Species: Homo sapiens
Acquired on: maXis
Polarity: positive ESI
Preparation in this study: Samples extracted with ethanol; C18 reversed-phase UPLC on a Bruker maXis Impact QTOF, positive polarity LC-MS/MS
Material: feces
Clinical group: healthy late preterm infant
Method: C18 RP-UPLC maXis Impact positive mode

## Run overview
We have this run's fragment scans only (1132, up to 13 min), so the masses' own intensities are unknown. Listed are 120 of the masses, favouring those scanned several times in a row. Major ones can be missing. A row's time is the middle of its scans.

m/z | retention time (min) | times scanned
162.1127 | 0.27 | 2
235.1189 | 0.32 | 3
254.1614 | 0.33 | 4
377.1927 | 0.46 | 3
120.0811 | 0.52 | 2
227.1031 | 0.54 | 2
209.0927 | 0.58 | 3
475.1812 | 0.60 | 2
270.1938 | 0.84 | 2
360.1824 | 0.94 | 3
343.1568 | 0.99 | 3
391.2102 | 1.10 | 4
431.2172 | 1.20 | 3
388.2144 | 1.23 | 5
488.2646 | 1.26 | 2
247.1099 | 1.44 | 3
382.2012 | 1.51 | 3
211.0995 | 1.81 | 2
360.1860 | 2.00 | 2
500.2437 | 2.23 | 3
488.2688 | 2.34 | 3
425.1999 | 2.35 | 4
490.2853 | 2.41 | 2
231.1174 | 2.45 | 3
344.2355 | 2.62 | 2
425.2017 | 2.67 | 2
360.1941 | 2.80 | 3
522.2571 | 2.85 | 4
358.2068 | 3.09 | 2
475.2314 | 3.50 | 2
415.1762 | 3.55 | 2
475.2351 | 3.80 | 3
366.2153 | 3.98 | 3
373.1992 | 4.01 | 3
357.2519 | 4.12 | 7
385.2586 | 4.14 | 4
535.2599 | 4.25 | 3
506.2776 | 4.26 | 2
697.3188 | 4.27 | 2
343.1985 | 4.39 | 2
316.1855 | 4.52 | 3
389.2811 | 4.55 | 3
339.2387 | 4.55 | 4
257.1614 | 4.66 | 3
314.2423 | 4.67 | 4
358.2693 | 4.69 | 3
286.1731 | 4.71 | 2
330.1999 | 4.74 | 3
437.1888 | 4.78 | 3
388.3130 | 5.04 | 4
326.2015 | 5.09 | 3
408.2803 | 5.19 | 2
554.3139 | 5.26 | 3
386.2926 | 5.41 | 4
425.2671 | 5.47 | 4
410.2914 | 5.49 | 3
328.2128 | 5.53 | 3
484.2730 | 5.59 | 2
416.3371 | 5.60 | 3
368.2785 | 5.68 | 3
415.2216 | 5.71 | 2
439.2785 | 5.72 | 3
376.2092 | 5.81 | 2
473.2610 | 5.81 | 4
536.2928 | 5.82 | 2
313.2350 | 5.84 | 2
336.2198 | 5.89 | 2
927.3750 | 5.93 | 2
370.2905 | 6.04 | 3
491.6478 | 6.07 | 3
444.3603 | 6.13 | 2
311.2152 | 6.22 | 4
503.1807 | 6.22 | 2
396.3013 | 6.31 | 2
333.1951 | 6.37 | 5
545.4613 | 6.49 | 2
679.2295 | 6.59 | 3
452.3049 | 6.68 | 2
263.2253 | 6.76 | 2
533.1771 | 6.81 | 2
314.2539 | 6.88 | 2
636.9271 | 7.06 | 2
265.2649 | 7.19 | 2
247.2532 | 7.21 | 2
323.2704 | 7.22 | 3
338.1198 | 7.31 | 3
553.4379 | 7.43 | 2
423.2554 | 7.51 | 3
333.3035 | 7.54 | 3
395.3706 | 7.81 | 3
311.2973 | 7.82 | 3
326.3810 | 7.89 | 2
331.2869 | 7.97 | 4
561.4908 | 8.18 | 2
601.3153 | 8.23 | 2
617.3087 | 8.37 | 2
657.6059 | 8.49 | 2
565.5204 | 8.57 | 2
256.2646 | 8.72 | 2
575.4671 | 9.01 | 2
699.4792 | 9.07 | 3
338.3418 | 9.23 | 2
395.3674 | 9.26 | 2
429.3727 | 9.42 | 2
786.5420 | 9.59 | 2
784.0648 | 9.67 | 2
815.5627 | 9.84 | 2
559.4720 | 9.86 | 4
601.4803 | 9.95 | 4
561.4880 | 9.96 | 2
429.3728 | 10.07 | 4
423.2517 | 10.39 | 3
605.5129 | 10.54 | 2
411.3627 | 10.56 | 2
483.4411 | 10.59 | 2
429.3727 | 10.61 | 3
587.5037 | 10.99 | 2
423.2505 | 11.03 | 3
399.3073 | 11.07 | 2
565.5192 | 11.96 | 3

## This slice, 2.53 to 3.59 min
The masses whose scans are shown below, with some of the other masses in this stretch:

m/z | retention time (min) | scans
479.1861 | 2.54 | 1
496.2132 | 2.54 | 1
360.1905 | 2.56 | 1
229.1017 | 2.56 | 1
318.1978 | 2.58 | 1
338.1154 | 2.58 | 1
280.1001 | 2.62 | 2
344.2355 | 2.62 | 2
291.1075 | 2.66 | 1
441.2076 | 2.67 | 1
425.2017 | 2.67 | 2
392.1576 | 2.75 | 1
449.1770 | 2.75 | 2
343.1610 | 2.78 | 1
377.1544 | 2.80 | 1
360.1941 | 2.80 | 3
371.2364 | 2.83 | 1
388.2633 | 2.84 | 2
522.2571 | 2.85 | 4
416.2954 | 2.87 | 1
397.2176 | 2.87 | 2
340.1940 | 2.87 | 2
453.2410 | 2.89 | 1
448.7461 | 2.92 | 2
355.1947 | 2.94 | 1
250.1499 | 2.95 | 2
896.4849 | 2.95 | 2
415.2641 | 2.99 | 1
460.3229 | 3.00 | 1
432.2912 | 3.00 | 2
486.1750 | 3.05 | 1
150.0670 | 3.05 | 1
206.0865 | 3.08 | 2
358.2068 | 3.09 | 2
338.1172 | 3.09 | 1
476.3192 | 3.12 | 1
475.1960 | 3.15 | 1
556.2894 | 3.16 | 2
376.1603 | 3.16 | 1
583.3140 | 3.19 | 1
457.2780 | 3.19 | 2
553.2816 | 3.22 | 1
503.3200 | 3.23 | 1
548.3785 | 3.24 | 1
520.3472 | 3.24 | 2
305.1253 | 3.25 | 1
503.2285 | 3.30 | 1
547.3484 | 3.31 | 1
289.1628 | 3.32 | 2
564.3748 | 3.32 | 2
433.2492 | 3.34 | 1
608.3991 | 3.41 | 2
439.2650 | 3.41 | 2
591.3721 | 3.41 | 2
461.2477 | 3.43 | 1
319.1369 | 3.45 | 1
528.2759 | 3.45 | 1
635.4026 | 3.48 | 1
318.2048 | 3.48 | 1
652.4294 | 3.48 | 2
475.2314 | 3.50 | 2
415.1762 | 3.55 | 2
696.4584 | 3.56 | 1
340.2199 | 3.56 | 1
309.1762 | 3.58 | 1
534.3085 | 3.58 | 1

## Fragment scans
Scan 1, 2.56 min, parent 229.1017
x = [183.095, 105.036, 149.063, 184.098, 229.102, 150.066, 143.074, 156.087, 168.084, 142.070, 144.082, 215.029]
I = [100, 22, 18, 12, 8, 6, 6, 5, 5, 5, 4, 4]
Losses from the precursor: CH2O2 to 183.095. Formula candidates: C10H17N2O2S+ 0.87. If right, neutral C10H16N2O2S, [M+H]+. Assuming C10H17N2O2S+: assigned product ions: 183.095 C9H15N2S+, 168.084 C9H14NS+, 149.063 C6H13O2S+, 144.082 C10H10N+, 142.070 C7H12NS+, 105.036 C4H9OS+. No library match.

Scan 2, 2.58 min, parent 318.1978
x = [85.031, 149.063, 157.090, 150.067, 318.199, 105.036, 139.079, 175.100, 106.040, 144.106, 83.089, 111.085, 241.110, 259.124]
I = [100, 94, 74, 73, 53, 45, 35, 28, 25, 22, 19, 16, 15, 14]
Losses from the precursor: C3H9N to 259.124. No formula scored well. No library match.

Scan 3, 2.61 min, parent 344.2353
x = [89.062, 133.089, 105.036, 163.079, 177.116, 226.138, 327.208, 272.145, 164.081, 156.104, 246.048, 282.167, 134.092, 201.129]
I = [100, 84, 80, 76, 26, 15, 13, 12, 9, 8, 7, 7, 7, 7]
Losses from the precursor: NH3 to 327.208. Fragments with one fitting formula: 156.104 C8H14NO2+. No formula scored well. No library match.

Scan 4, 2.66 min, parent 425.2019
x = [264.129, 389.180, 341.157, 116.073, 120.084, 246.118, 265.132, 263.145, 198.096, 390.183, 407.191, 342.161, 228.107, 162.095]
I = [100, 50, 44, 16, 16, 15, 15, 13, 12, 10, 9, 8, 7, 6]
Losses from the precursor: 2 H2O to 389.180. Formula candidates: C23H29N4O2S+ 0.09. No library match.

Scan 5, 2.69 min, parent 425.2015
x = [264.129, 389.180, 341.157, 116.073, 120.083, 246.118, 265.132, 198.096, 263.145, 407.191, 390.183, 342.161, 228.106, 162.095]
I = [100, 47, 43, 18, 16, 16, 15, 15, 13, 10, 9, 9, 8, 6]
Losses from the precursor: H2O to 407.191, 2 H2O to 389.180. No formula scored well. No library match.

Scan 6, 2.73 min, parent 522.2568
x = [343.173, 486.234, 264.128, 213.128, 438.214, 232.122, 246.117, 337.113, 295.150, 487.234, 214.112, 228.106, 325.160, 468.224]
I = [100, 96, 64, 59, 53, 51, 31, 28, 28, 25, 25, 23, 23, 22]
Losses from the precursor: 2 H2O to 486.234, 3 H2O to 468.224. No formula scored well. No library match.

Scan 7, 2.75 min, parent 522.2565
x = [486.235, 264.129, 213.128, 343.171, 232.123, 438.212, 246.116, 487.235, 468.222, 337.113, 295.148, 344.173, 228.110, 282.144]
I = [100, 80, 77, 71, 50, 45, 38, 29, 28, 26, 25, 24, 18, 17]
Losses from the precursor: 2 H2O to 486.235, 3 H2O to 468.222. No formula scored well. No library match.

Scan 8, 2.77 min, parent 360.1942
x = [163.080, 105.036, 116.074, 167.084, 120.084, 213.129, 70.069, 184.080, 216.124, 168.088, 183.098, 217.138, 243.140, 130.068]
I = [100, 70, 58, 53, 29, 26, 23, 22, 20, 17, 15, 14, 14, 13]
The ion is C19H26N3O4+. This scan alone may not settle the call. Some main peaks are unassigned, so the spectrum may be mixed.

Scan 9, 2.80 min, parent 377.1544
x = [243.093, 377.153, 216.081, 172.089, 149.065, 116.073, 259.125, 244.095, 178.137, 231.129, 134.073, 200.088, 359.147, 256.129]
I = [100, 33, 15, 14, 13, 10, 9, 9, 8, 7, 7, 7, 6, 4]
Formula candidates: C19H25N2O4S+ 0.34. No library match.

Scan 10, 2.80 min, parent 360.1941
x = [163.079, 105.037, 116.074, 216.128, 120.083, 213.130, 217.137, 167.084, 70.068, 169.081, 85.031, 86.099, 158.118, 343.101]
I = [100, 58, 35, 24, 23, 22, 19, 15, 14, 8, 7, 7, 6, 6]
Ion C16H30N3O4S+, likely [M+H]+ of C16H29N3O4S; structure open. This scan alone may not settle the call.
Fragment ions:
105.037 C4H9OS+
120.083 C5H14NS+
158.118 C8H16NO2+
163.079 C7H15O2S+
167.084 C5H15N2O2S+
169.081 C8H13N2S+
217.137 C10H21N2OS+

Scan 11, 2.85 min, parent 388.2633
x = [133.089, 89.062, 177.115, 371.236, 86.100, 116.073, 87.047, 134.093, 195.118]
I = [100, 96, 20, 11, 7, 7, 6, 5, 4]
Losses from the precursor: NH3 to 371.236. Fragments with one fitting formula: 116.073 C5H10NO2+. No formula scored well. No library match.

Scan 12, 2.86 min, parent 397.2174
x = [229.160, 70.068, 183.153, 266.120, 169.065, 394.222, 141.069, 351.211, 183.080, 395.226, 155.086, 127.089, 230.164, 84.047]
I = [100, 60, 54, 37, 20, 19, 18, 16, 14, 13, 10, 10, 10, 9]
Losses from the precursor: CH2O2 to 351.211. Fragments with one fitting formula: 127.089 C6H11N2O+. No formula scored well. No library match.

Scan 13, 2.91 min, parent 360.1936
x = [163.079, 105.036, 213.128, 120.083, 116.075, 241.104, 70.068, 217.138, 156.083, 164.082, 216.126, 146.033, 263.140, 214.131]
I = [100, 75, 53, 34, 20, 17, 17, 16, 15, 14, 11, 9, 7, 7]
Best ion formula, uncertain: C19H26N3O4+. This scan alone may not settle the call. Some main peaks are unassigned, so the spectrum may be mixed.

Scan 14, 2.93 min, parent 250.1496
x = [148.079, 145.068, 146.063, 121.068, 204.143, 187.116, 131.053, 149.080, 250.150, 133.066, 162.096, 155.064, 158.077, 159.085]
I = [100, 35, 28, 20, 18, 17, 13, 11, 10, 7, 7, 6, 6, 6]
Losses from the precursor: CH2O2 to 204.143. Formula candidates: C11H24NO3S+ 0.41. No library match.

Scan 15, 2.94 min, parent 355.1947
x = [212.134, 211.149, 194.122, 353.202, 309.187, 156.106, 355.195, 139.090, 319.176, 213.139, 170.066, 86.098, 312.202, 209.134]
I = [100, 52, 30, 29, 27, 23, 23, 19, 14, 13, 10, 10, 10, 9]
Losses from the precursor: 2 H2O to 319.176, CH2O2 to 309.187. Fragments with one fitting formula: 86.098 C5H12N+. No formula scored well. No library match.

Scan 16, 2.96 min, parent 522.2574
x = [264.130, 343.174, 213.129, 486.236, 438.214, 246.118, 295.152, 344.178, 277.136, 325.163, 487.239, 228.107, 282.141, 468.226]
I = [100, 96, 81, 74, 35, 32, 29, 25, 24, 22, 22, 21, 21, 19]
Losses from the precursor: 2 H2O to 486.236, 3 H2O to 468.226. Formula candidates: C27H40NO7S+ 0.09. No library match.

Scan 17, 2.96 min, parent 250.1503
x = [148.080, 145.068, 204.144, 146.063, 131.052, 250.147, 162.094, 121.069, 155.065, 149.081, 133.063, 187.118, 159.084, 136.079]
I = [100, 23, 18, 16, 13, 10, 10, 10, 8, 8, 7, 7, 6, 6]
Losses from the precursor: CH2O2 to 204.144. Formula candidates: C11H24NO3S+ 0.36. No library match.

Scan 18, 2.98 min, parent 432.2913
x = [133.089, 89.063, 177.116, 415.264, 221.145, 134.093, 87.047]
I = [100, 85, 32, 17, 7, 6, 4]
Best ion formula, uncertain: C24H38N3O4+. This scan alone may not settle the call.
Fragment ions:
415.264 C24H35N2O4+

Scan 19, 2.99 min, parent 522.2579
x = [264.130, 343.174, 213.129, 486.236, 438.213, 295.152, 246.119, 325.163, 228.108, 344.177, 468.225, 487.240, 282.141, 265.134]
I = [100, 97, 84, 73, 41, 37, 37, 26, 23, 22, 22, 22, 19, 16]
Losses from the precursor: 2 H2O to 486.236, 3 H2O to 468.225. No formula scored well. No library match.

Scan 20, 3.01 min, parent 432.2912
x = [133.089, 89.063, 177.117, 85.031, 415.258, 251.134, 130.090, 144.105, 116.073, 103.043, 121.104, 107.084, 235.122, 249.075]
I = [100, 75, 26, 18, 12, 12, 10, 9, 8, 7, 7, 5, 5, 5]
Best ion formula, uncertain: C24H38N3O4+. This scan alone may not settle the call.
Fragment ions:
415.258 C24H35N2O4+

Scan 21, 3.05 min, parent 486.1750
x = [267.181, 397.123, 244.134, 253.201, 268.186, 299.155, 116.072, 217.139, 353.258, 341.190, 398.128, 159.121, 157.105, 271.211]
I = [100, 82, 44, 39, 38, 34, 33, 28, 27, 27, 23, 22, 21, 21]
Fragments with one fitting formula: 116.072 C5H10NO2+. No formula scored well. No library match.

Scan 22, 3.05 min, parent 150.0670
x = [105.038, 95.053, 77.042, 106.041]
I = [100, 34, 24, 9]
Ion C7H8N3O+, likely [M+H]+ of C7H7N3O; structure open. Some main peaks are unassigned, so the spectrum may be mixed.

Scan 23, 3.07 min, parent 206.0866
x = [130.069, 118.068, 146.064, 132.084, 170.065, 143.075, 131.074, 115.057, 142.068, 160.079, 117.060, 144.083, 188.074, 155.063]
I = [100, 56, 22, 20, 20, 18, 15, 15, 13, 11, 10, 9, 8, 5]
Losses from the precursor: 2 H2O to 170.065. Formula candidates: C8H16NO3S+ 0.72. If right, neutral C8H15NO3S, [M+H]+. Assuming C8H16NO3S+: fragments: 188.074 C8H14NO2S+, 170.065 C8H12NOS+, 160.079 C7H14NOS+, 146.064 C6H12NOS+, 144.083 C7H14NS+, 142.068 C7H12NS+, 132.084 C6H14NS+, 130.069 C6H12NS+, 118.068 C5H12NS+, 115.057 C6H11S+. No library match.

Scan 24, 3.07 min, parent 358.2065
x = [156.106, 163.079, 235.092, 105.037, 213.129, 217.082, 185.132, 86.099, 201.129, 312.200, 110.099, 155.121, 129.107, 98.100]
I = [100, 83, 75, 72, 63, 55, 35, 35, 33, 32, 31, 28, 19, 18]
Best ion formula, uncertain: C21H28NO4+. Some main peaks are unassigned, so the spectrum may be mixed.

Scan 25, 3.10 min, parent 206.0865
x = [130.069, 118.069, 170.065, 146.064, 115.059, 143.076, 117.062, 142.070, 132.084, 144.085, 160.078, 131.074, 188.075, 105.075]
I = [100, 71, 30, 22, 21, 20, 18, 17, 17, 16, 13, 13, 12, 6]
Losses from the precursor: H2O to 188.075, 2 H2O to 170.065, C2H4O2 to 146.064, CH2O2 + H2O to 142.070. Formula candidates: C8H16NO3S+ 0.69. If right, neutral C8H15NO3S, [M+H]+. Assuming C8H16NO3S+: assigned ions: 188.075 C8H14NO2S+, 170.065 C8H12NOS+, 160.078 C7H14NOS+, 146.064 C6H12NOS+, 144.085 C7H14NS+, 142.070 C7H12NS+, 132.084 C6H14NS+, 130.069 C6H12NS+, 118.069 C5H12NS+, 115.059 C6H11S+, 105.075 C5H13S+. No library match.

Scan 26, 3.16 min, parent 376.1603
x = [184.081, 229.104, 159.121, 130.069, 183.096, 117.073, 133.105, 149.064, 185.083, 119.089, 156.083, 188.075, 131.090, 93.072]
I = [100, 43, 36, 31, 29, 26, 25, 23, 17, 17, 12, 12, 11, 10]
Fragments with one fitting formula: 93.072 C7H9+. Formula candidates: C20H26NO4S+ 0.14. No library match.

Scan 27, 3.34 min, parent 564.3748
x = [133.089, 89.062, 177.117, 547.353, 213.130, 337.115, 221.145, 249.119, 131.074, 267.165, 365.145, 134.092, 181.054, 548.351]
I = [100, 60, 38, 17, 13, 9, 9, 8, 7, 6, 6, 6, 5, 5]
Best ion formula, uncertain: C28H54NO10+. This spectrum alone may not be enough to confirm it.
Fragment ions:
213.130 C15H17O+
337.115 C13H21O10+
365.145 C15H25O10+
547.353 C28H51O10+
548.351 C27H50NO10+

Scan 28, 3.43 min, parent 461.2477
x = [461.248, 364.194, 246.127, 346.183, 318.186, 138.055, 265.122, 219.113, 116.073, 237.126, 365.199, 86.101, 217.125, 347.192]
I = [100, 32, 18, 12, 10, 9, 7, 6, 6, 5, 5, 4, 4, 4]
Formula candidates: C25H37N2O4S+ 0.11. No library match.

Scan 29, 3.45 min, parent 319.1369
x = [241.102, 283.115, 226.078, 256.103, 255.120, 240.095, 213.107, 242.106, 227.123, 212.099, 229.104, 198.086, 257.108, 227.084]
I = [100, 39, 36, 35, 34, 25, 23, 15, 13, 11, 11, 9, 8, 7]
Best ion formula, uncertain: C13H23N2O5S+.
Fragment ions:
213.107 C10H17N2OS+
227.123 C11H19N2OS+
229.104 C10H17N2O2S+
241.102 C11H17N2O2S+
255.120 C12H19N2O2S+
256.103 C12H18NO3S+
283.115 C13H19N2O3S+

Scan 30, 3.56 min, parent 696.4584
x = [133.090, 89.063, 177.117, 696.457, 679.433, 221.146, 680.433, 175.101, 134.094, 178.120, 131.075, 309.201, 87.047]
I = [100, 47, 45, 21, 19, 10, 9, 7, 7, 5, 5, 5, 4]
Best ion formula, uncertain: C34H66NO13+. This spectrum alone may not be enough to confirm it.
Fragment ions:
679.433 C34H63O13+
696.457 C34H66NO13+ precursor

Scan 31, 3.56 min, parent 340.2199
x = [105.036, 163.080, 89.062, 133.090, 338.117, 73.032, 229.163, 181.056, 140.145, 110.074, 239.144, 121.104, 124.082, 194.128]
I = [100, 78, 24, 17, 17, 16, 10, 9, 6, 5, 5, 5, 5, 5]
Fragments with one fitting formula: 140.145 C9H18N+, 89.062 C4H9O2+. No formula scored well. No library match.

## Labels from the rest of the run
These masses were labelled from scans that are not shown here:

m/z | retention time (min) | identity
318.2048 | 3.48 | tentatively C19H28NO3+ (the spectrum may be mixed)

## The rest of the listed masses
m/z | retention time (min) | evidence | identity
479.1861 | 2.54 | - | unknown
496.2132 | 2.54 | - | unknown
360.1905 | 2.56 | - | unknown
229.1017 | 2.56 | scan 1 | unknown
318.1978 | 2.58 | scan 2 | unknown
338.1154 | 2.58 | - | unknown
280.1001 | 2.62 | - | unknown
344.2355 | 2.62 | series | likely an ethoxylated polymer, in a series with steps of C2H4O
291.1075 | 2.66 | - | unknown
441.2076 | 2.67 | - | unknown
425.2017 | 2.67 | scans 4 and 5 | unknown
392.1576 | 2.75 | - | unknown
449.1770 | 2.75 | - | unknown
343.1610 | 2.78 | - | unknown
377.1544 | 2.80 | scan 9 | unknown
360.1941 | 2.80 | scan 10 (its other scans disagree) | probably C16H29N3O4S [M+H]+
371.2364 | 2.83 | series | likely an ethoxylated polymer, in a series with steps of C2H4O
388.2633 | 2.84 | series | likely an ethoxylated polymer, in a series with steps of C2H4O
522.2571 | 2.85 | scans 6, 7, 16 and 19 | unknown
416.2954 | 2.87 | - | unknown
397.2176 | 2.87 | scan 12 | unknown
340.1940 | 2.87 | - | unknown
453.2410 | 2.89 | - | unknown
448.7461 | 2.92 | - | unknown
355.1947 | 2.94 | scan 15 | unknown
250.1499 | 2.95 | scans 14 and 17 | unknown
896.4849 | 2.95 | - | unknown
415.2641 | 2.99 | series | likely an ethoxylated polymer, in a series with steps of C2H4O
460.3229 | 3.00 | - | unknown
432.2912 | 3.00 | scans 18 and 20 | tentatively C24H38N3O4+
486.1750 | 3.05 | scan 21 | unknown
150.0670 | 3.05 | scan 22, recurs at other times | probably C7H7N3O [M+H]+ (the spectrum may be mixed) (perhaps background, or a peak's tail)
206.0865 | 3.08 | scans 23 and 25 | unknown
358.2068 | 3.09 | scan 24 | tentatively C21H28NO4+ (the spectrum may be mixed)
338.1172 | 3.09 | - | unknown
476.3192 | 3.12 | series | likely an ethoxylated polymer, in a series with steps of C2H4O
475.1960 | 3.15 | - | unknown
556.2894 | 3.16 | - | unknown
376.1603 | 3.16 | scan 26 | unknown
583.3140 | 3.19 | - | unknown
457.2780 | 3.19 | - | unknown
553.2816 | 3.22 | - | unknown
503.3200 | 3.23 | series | likely an ethoxylated polymer, in a series with steps of C2H4O
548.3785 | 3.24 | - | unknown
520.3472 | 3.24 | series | likely an ethoxylated polymer, in a series with steps of C2H4O
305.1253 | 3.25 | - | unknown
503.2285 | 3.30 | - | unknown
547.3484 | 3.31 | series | likely an ethoxylated polymer, in a series with steps of C2H4O
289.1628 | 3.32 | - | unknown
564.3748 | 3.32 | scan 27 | tentatively C28H54NO10+, in a PEG-type series, so probably a contaminant
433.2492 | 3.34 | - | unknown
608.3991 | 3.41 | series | likely an ethoxylated polymer, in a series with steps of C2H4O
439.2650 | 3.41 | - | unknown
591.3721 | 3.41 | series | likely an ethoxylated polymer, in a series with steps of C2H4O
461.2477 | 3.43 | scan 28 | unknown
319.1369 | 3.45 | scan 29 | tentatively C13H23N2O5S+
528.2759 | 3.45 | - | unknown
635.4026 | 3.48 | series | likely an ethoxylated polymer, in a series with steps of C2H4O
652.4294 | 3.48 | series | likely an ethoxylated polymer, in a series with steps of C2H4O
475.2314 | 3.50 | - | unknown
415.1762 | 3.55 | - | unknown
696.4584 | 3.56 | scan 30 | tentatively C34H66NO13+, in a PEG-type series, so probably a contaminant
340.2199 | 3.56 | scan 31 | unknown
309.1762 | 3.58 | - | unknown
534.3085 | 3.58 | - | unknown